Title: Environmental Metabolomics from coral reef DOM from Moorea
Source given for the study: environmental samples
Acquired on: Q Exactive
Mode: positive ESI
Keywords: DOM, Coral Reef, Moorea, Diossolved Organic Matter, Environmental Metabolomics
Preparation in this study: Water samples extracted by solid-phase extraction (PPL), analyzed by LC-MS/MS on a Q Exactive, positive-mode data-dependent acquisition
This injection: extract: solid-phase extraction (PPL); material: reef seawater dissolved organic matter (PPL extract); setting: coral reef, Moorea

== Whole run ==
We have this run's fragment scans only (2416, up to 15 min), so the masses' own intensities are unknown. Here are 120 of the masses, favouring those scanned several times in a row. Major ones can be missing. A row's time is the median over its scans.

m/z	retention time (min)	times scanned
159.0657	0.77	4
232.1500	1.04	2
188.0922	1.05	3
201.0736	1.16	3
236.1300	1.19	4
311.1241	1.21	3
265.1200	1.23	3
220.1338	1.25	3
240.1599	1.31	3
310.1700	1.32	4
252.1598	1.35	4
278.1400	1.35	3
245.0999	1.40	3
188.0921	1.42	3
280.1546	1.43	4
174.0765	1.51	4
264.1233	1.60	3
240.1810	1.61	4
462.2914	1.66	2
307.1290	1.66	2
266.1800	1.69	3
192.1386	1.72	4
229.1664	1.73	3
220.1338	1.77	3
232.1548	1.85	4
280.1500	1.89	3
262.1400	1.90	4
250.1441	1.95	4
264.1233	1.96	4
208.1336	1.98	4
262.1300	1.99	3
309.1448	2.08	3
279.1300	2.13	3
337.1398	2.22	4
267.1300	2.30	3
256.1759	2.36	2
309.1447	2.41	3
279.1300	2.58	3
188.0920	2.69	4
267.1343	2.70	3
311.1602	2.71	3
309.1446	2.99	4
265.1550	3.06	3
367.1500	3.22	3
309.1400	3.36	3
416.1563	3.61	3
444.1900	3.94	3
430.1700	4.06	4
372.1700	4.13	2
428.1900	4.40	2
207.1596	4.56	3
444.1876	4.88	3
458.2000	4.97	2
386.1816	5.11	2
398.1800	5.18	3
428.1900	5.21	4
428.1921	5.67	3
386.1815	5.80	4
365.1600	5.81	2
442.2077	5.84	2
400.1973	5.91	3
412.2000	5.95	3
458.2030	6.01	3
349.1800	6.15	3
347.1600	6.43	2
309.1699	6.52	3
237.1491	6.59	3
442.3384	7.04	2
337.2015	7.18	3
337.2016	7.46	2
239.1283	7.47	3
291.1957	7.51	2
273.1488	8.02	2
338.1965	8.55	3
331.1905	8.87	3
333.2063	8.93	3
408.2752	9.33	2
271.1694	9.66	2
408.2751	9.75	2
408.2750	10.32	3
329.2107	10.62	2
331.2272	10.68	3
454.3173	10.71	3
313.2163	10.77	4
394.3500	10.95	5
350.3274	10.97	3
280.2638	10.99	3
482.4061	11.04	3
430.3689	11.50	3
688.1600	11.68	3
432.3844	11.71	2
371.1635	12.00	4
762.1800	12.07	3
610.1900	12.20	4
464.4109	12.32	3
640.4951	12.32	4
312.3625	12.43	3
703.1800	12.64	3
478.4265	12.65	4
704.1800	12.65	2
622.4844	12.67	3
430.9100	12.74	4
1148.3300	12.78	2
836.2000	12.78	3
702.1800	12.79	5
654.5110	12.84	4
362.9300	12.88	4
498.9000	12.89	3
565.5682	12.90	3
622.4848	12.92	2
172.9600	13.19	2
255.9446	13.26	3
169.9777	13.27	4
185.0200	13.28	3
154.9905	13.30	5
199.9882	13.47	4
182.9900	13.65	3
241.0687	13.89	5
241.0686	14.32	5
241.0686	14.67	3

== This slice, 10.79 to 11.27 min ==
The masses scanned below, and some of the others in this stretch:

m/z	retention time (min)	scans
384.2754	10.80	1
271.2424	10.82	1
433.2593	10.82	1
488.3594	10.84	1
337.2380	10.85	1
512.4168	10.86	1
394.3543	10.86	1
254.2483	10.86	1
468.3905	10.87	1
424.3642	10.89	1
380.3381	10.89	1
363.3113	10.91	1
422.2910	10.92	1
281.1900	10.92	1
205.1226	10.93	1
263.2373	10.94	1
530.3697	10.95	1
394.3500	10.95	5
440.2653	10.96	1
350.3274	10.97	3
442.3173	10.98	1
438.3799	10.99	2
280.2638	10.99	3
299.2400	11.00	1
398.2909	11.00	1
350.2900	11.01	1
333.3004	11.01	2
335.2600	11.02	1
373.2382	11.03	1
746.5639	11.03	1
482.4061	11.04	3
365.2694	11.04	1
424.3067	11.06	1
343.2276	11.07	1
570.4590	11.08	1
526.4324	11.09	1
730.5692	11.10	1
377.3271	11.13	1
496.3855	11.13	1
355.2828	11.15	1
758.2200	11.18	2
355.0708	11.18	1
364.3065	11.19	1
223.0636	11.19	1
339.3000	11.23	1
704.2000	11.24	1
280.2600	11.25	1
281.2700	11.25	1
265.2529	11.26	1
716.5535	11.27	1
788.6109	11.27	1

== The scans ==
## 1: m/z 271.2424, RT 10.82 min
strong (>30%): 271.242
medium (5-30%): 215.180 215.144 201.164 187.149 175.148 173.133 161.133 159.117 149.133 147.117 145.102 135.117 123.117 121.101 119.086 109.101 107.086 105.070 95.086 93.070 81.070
The ion is C20H31+. Estimated probability 1.00.
Assigned peaks:
  271.242 = C20H31+ (precursor)
  215.180 = C16H23+ loss of C4H8
  201.164 = C15H21+ loss of C5H10
  187.149 = C14H19+ loss of C6H12
  175.148 = C13H19+ loss of C7H12
  173.133 = C13H17+ loss of C7H14
  161.133 = C12H17+
  159.117 = C12H15+
  149.133 = C11H17+
  147.117 = C11H15+
  145.102 = C11H13+
  135.117 = C10H15+
  123.117 = C9H15+
  121.101 = C9H13+
  119.086 = C9H11+
  109.101 = C8H13+
  107.086 = C8H11+
  105.070 = C8H9+
  95.086 = C7H11+
  93.070 = C7H9+
  81.070 = C6H9+

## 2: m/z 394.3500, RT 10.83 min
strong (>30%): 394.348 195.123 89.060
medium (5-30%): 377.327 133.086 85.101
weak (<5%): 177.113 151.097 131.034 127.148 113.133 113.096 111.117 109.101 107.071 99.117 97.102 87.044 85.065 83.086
Small ions: 133.086 C6H13O3+, 107.071 C4H11O3+, 99.117 C7H15+, 89.060 C4H9O2+, 85.101 C6H13+. No confident formula. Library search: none.

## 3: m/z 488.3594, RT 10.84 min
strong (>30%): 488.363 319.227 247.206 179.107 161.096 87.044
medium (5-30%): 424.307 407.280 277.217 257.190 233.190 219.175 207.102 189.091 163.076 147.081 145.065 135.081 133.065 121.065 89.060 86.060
Small ions: 135.081 C9H11O+, 121.065 C8H9O+, 89.060 C4H9O2+, 87.044 C4H7O2+, 86.060 C4H8NO+. No confident formula. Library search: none.

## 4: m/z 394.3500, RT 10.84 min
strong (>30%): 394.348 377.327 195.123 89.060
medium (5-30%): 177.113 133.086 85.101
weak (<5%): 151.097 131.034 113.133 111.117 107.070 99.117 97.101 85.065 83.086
Small ions: 133.086 C6H13O3+, 107.070 C4H11O3+, 89.060 C4H9O2+, 85.101 C6H13+. No confident formula. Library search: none.

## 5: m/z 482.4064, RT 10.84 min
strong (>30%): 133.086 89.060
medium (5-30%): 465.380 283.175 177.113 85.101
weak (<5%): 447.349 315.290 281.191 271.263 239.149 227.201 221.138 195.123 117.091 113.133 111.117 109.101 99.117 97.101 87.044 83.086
Likely formula C25H52O7 ([M+NH4]+, ion C25H56NO7+). Estimated probability 0.97. Likely class: Organooxygen compounds.
Assigned peaks:
  465.380 = C25H53O7+ loss of NH3
  283.175 = C12H27O7+
  239.149 = C10H23O6+
  109.101 = C8H13+
  85.101 = C6H13+

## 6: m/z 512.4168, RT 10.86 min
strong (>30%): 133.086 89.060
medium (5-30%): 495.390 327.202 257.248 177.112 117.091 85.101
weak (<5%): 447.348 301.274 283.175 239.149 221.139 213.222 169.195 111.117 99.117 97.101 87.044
[M+NH4]+ of C26H54O8; probably Dodecylheptaglycol, CCCCCCCCCCCCOCCOCCOCCOCCOCCOCCOCCO or a near isomer. Estimated probability 0.70. Likely class: Organooxygen compounds.
Assigned peaks:
  495.390 = C26H55O8+ loss of NH3
  327.202 = C14H31O8+
  257.248 = C16H33O2+
  177.112 = C8H17O4+
  133.086 = C6H13O3+
  117.091 = C6H13O2+
  97.101 = C7H13+
  89.060 = C4H9O2+
  85.101 = C6H13+

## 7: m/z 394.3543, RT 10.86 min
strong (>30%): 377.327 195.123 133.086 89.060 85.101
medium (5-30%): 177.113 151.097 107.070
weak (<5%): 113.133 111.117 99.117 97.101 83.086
Losses from the precursor: NH3 to 377.327. Small ions: 133.086 C6H13O3+, 107.070 C4H11O3+, 89.060 C4H9O2+, 85.101 C6H13+. No confident formula. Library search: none.

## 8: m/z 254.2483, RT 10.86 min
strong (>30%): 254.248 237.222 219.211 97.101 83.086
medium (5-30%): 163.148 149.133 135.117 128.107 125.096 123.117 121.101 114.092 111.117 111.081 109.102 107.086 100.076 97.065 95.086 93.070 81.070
Likely formula C16H31NO ([M+H]+, ion C16H32NO+). Estimated probability 0.74. Likely class: Fatty Acyls.
Assigned peaks:
  254.248 = C16H32NO+ (precursor)
  237.222 = C16H29O+ loss of NH3
  219.211 = C16H27+ loss of H2O + NH3
  135.117 = C10H15+
  128.107 = C7H14NO+
  125.096 = C8H13O+
  123.117 = C9H15+
  121.101 = C9H13+
  114.092 = C6H12NO+
  111.117 = C8H15+
  111.081 = C7H11O+
  109.102 = C8H13+
  107.086 = C8H11+
  100.076 = C5H10NO+
  97.101 = C7H13+
  97.065 = C6H9O+
  95.086 = C7H11+
  93.070 = C7H9+
  83.086 = C6H11+
  81.070 = C6H9+

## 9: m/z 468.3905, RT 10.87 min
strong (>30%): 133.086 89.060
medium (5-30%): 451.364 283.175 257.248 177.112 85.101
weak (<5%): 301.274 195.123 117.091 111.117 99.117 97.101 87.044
Likely formula C24H50O7 ([M+NH4]+, ion C24H54NO7+). Estimated probability 0.82. Likely class: Organooxygen compounds.
Assigned peaks:
  451.364 = C24H51O7+ loss of NH3
  283.175 = C12H27O7+
  257.248 = C16H33O2+
  85.101 = C6H13+
Possible structures for C24H50O7 [M+NH4]+ (probability):
  Hexaethylene glycol monododecyl ether, CCCCCCCCCCCCOCCOCCOCCOCCOCCOCCO 38%
  CCCCCCCCCCC(C)OCCOCCOCCOCCOCCOCCO (in silico) 5%
  other 57%

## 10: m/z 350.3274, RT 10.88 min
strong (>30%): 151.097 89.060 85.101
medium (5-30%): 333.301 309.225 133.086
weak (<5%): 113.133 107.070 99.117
[M+NH4]+ of C19H40O4; a weak lead is 2-[2-(2-tridecoxyethoxy)ethoxy]ethanol, CCCCCCCCCCCCCOCCOCCOCCO or something close to it. Estimated probability 0.57. Likely class: Organooxygen compounds.
Assigned peaks:
  333.301 = C19H41O4+ loss of NH3
  151.097 = C6H15O4+
  107.070 = C4H11O3+
  99.117 = C7H15+
  85.101 = C6H13+

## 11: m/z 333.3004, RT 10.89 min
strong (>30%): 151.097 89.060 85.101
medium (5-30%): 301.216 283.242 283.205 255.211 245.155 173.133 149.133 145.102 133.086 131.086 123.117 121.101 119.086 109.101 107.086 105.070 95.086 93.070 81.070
Appears at about the same time as scan 10, and the two masses fit one molecule, C19H40O4, as [M+NH4]+ there and [M+H]+ here. [M+H]+ of C19H40O4; a weak lead is 2-[2-(2-tridecoxyethoxy)ethoxy]ethanol, CCCCCCCCCCCCCOCCOCCOCCO or something close to it. Estimated probability 0.51. Likely class: Organooxygen compounds.
Assigned peaks:
  151.097 = C6H15O4+
  149.133 = C11H17+
  123.117 = C9H15+
  121.101 = C9H13+
  119.086 = C9H11+
  109.101 = C8H13+
  107.086 = C8H11+
  105.070 = C8H9+
  95.086 = C7H11+
  93.070 = C7H9+
  85.101 = C6H13+
  81.070 = C6H9+
Possible structures for C19H40O4 [M+H]+ (probability):
  2-[2-(2-tridecoxyethoxy)ethoxy]ethanol, CCCCCCCCCCCCCOCCOCCOCCO 18%
  other 82%

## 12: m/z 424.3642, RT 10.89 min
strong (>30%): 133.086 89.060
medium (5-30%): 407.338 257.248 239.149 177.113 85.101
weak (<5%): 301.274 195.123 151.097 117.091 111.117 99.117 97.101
[M+NH4]+ of C22H46O6; probably Laureth-5, CCCCCCCCCCCCOCCOCCOCCOCCOCCO or a near isomer. Estimated probability 0.82. Likely class: Organooxygen compounds.
Assigned peaks:
  407.338 = C22H47O6+ loss of NH3
  239.149 = C10H23O6+
  151.097 = C6H15O4+
  85.101 = C6H13+

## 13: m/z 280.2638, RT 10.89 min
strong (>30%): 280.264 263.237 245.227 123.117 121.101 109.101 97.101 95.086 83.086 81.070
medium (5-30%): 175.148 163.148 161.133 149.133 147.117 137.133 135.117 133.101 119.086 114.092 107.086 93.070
The ion is C18H34NO+. Estimated probability 0.99. Likely class: Fatty Acyls.
Assigned peaks:
  280.264 = C18H34NO+ (precursor)
  263.237 = C18H31O+ loss of NH3
  245.227 = C18H29+ loss of H2O + NH3
  163.148 = C12H19+
  149.133 = C11H17+
  147.117 = C11H15+
  137.133 = C10H17+
  135.117 = C10H15+
  133.101 = C10H13+
  123.117 = C9H15+
  121.101 = C9H13+
  119.086 = C9H11+
  114.092 = C6H12NO+
  109.101 = C8H13+
  107.086 = C8H11+
  97.101 = C7H13+
  95.086 = C7H11+
  93.070 = C7H9+
  83.086 = C6H11+
  81.070 = C6H9+

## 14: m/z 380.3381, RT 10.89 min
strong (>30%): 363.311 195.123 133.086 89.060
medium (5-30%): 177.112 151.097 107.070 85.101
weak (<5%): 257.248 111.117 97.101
[M+NH4]+ of C20H42O5; probably 3,6,9,12-Tetraoxatetracosan-1-ol, CCCCCCCCCCCCOCCOCCOCCOCCO or a near isomer. Estimated probability 0.83. Likely class: Organooxygen compounds.
Assigned peaks:
  363.311 = C20H43O5+ loss of NH3
  195.123 = C8H19O5+
  151.097 = C6H15O4+
  107.070 = C4H11O3+
  85.101 = C6H13+

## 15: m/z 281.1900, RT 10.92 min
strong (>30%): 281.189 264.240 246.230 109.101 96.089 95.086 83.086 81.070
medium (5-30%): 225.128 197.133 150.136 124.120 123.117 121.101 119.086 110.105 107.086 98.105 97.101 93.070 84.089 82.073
The ion is C20H25O+. This scan alone may not settle the call. Estimated probability 0.91.
Assigned peaks:
  281.189 = C20H25O+ (precursor)
  225.128 = C16H17O+ loss of C4H8
  197.133 = C15H17+ loss of C5H8O
  123.117 = C9H15+
  121.101 = C9H13+
  119.086 = C9H11+
  109.101 = C8H13+
  107.086 = C8H11+
  97.101 = C7H13+
  95.086 = C7H11+
  93.070 = C7H9+
  83.086 = C6H11+
  81.070 = C6H9+

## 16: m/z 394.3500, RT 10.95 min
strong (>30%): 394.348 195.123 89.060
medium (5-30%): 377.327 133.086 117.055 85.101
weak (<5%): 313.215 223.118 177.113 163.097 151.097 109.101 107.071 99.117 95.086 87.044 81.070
Small ions: 133.086 C6H13O3+, 117.055 C5H9O3+, 107.071 C4H11O3+, 89.060 C4H9O2+, 85.101 C6H13+. No confident formula. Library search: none.

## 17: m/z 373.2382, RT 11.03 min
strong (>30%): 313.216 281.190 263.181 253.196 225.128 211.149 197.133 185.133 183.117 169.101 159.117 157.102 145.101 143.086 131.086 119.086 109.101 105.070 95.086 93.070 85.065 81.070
The ion is C23H33O4+. Estimated probability 1.00.
Assigned peaks:
  313.216 = C21H29O2+ loss of C2H4O2
  281.190 = C20H25O+ loss of C3H8O3
  263.181 = C20H23+
  253.196 = C19H25+
  225.128 = C16H17O+
  211.149 = C16H19+
  197.133 = C15H17+
  185.133 = C14H17+
  183.117 = C14H15+
  169.101 = C13H13+
  159.117 = C12H15+
  157.102 = C12H13+
  145.101 = C11H13+
  143.086 = C11H11+
  131.086 = C10H11+
  119.086 = C9H11+
  109.101 = C8H13+
  105.070 = C8H9+
  95.086 = C7H11+
  93.070 = C7H9+
  85.065 = C5H9O+
  81.070 = C6H9+

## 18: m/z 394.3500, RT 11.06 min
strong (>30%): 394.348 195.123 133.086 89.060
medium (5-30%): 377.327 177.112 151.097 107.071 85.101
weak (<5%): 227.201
Small ions: 151.097 C6H15O4+, 133.086 C6H13O3+, 107.071 C4H11O3+, 89.060 C4H9O2+, 85.101 C6H13+. No confident formula. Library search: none.

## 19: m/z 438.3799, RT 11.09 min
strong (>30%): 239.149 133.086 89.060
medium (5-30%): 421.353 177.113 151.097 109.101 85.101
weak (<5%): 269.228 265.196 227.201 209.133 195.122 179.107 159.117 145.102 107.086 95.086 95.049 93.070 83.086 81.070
Likely formula C23H48O6 ([M+NH4]+, ion C23H52NO6+). Estimated probability 0.96. Likely class: Organooxygen compounds.
Assigned peaks:
  421.353 = C23H49O6+ loss of NH3
  239.149 = C10H23O6+
  179.107 = C11H15O2+
  151.097 = C6H15O4+
  109.101 = C8H13+
  85.101 = C6H13+

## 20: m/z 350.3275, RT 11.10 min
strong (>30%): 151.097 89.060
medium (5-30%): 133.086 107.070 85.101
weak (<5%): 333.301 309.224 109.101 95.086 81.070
Likely formula C19H40O4 ([M+NH4]+, ion C19H44NO4+). Estimated probability 0.93. Likely class: Organooxygen compounds.
Assigned peaks:
  151.097 = C6H15O4+
  107.070 = C4H11O3+
  85.101 = C6H13+
Possible structures for C19H40O4 [M+NH4]+ (probability):
  2-[2-(2-tridecoxyethoxy)ethoxy]ethanol, CCCCCCCCCCCCCOCCOCCOCCO 50%
  2-[2-(2-tridecan-2-yloxyethoxy)ethoxy]ethanol, CCCCCCCCCCCC(C)OCCOCCOCCO 9%
  other 41%

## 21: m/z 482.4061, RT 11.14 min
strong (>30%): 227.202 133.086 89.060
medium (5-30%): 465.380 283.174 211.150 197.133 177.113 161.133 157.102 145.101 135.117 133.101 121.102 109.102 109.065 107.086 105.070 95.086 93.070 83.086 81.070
Likely formula C25H52O7 ([M+NH4]+, ion C25H56NO7+). Estimated probability 0.93. Likely class: Organooxygen compounds. This scan alone may not settle the call.
Assigned peaks:
  465.380 = C25H53O7+ loss of NH3
  283.174 = C12H27O7+
  227.202 = C14H27O2+
  211.150 = C16H19+
  197.133 = C15H17+
  161.133 = C12H17+
  157.102 = C12H13+
  145.101 = C11H13+
  135.117 = C10H15+
  133.101 = C10H13+
  121.102 = C9H13+
  109.102 = C8H13+
  109.065 = C7H9O+
  107.086 = C8H11+
  105.070 = C8H9+
  95.086 = C7H11+
  93.070 = C7H9+
  83.086 = C6H11+
  81.070 = C6H9+

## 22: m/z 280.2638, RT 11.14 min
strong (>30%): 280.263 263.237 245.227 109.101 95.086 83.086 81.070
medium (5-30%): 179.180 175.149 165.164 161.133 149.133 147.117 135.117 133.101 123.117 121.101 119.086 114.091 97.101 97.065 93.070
Likely the lipid FA 18:2 amide (C18H33NO, [M+H]+). Estimated probability 0.78.
Assigned peaks:
  280.263 = C18H34NO+ (precursor)
  263.237 = C18H31O+ loss of NH3
  245.227 = C18H29+ loss of H2O + NH3
  179.180 = C13H23+
  165.164 = C12H21+
  149.133 = C11H17+
  147.117 = C11H15+
  135.117 = C10H15+
  133.101 = C10H13+
  123.117 = C9H15+
  121.101 = C9H13+
  119.086 = C9H11+
  114.091 = C6H12NO+
  109.101 = C8H13+
  97.101 = C7H13+
  97.065 = C6H9O+
  95.086 = C7H11+
  93.070 = C7H9+
  83.086 = C6H11+
  81.070 = C6H9+

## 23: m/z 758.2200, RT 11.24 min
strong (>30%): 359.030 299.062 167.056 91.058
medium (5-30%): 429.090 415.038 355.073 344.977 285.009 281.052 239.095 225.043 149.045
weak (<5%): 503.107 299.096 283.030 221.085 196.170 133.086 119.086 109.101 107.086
Likely siloxane background ion. Estimated probability 0.95.

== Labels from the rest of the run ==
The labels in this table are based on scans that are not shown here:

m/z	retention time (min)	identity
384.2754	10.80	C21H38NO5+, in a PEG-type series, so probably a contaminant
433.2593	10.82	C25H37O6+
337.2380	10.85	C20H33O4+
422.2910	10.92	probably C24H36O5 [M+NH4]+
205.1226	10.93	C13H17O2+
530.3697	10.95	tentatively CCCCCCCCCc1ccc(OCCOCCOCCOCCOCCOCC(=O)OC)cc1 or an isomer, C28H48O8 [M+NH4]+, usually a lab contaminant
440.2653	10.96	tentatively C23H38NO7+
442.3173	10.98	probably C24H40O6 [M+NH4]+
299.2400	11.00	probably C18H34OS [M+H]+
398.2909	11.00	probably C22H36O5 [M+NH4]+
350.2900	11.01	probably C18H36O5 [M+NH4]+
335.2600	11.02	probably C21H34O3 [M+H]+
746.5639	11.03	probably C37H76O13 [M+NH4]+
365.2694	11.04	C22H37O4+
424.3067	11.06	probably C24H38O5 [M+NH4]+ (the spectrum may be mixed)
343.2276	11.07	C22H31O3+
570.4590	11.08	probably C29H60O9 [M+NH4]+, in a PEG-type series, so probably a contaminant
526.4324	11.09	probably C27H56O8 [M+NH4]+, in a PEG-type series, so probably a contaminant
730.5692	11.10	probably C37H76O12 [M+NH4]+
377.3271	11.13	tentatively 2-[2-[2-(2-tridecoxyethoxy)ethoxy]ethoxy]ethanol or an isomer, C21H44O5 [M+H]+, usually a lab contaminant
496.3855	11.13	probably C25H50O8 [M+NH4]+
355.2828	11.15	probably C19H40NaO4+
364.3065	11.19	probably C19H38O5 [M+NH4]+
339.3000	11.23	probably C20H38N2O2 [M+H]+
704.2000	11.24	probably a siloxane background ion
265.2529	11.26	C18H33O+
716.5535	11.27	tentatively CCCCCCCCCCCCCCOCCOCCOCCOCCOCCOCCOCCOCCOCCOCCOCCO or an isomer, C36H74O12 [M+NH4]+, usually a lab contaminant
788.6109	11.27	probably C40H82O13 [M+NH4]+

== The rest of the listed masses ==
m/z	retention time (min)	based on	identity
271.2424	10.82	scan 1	C20H31+
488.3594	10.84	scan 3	not assigned
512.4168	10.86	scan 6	likely Dodecylheptaglycol or an isomer, C26H54O8 [M+NH4]+, usually a lab contaminant
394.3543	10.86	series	probably a PEG-type polymer or detergent, in a series with steps of C2H4O
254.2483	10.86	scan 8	probably C16H31NO [M+H]+
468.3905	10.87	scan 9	probably C24H50O7 [M+NH4]+, in a PEG-type series, so probably a contaminant
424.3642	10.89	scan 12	likely Laureth-5 or an isomer, C22H46O6 [M+NH4]+, usually a lab contaminant
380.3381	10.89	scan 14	likely 3,6,9,12-Tetraoxatetracosan-1-ol or an isomer, C20H42O5 [M+NH4]+, usually a lab contaminant
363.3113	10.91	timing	probably [M+H]+ of the molecule that gives 380.3381 (likely 3,6,9,12-Tetraoxatetracosan-1-ol or an isomer), usually a lab contaminant
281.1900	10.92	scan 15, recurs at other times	probably C20H25O+ (perhaps background, or a peak's tail)
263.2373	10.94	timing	probably [M+H-NH3]+ of the molecule that gives 280.2638 (likely FA 18:2 amide)
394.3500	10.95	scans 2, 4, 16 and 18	not assigned
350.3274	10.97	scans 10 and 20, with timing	probably [M+NH4]+ of the molecule that gives 333.3004 (tentatively 2-[2-(2-tridecoxyethoxy)ethoxy]ethanol or an isomer), usually a lab contaminant
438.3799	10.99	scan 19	probably C23H48O6 [M+NH4]+, in a PEG-type series, so probably a contaminant
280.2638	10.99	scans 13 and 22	likely FA 18:2 amide, C18H33NO [M+H]+
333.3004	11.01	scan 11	tentatively 2-[2-(2-tridecoxyethoxy)ethoxy]ethanol or an isomer, C19H40O4 [M+H]+, usually a lab contaminant
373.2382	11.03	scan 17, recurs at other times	C23H33O4+ (perhaps background, or a peak's tail)
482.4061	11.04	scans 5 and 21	probably C25H52O7 [M+NH4]+, in a PEG-type series, so probably a contaminant
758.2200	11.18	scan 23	probably a siloxane background ion
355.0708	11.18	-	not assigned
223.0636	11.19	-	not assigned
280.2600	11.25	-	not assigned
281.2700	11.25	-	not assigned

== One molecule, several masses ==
- At 10.89 min, 2 masses probably come from one molecule, likely 3,6,9,12-Tetraoxatetracosan-1-ol or an isomer (C20H42O5), usually a lab contaminant: 380.3381 [M+NH4]+ and 363.3113 [M+H]+.
- At 10.99 min, 2 masses probably come from one molecule, likely FA 18:2 amide (C18H33NO): 280.2638 [M+H]+ and 263.2373 [M+H-NH3]+.
- At 11.01 min, 2 masses probably come from one molecule, tentatively 2-[2-(2-tridecoxyethoxy)ethoxy]ethanol or an isomer (C19H40O4), usually a lab contaminant: 333.3004 [M+H]+ and 350.3274 [M+NH4]+.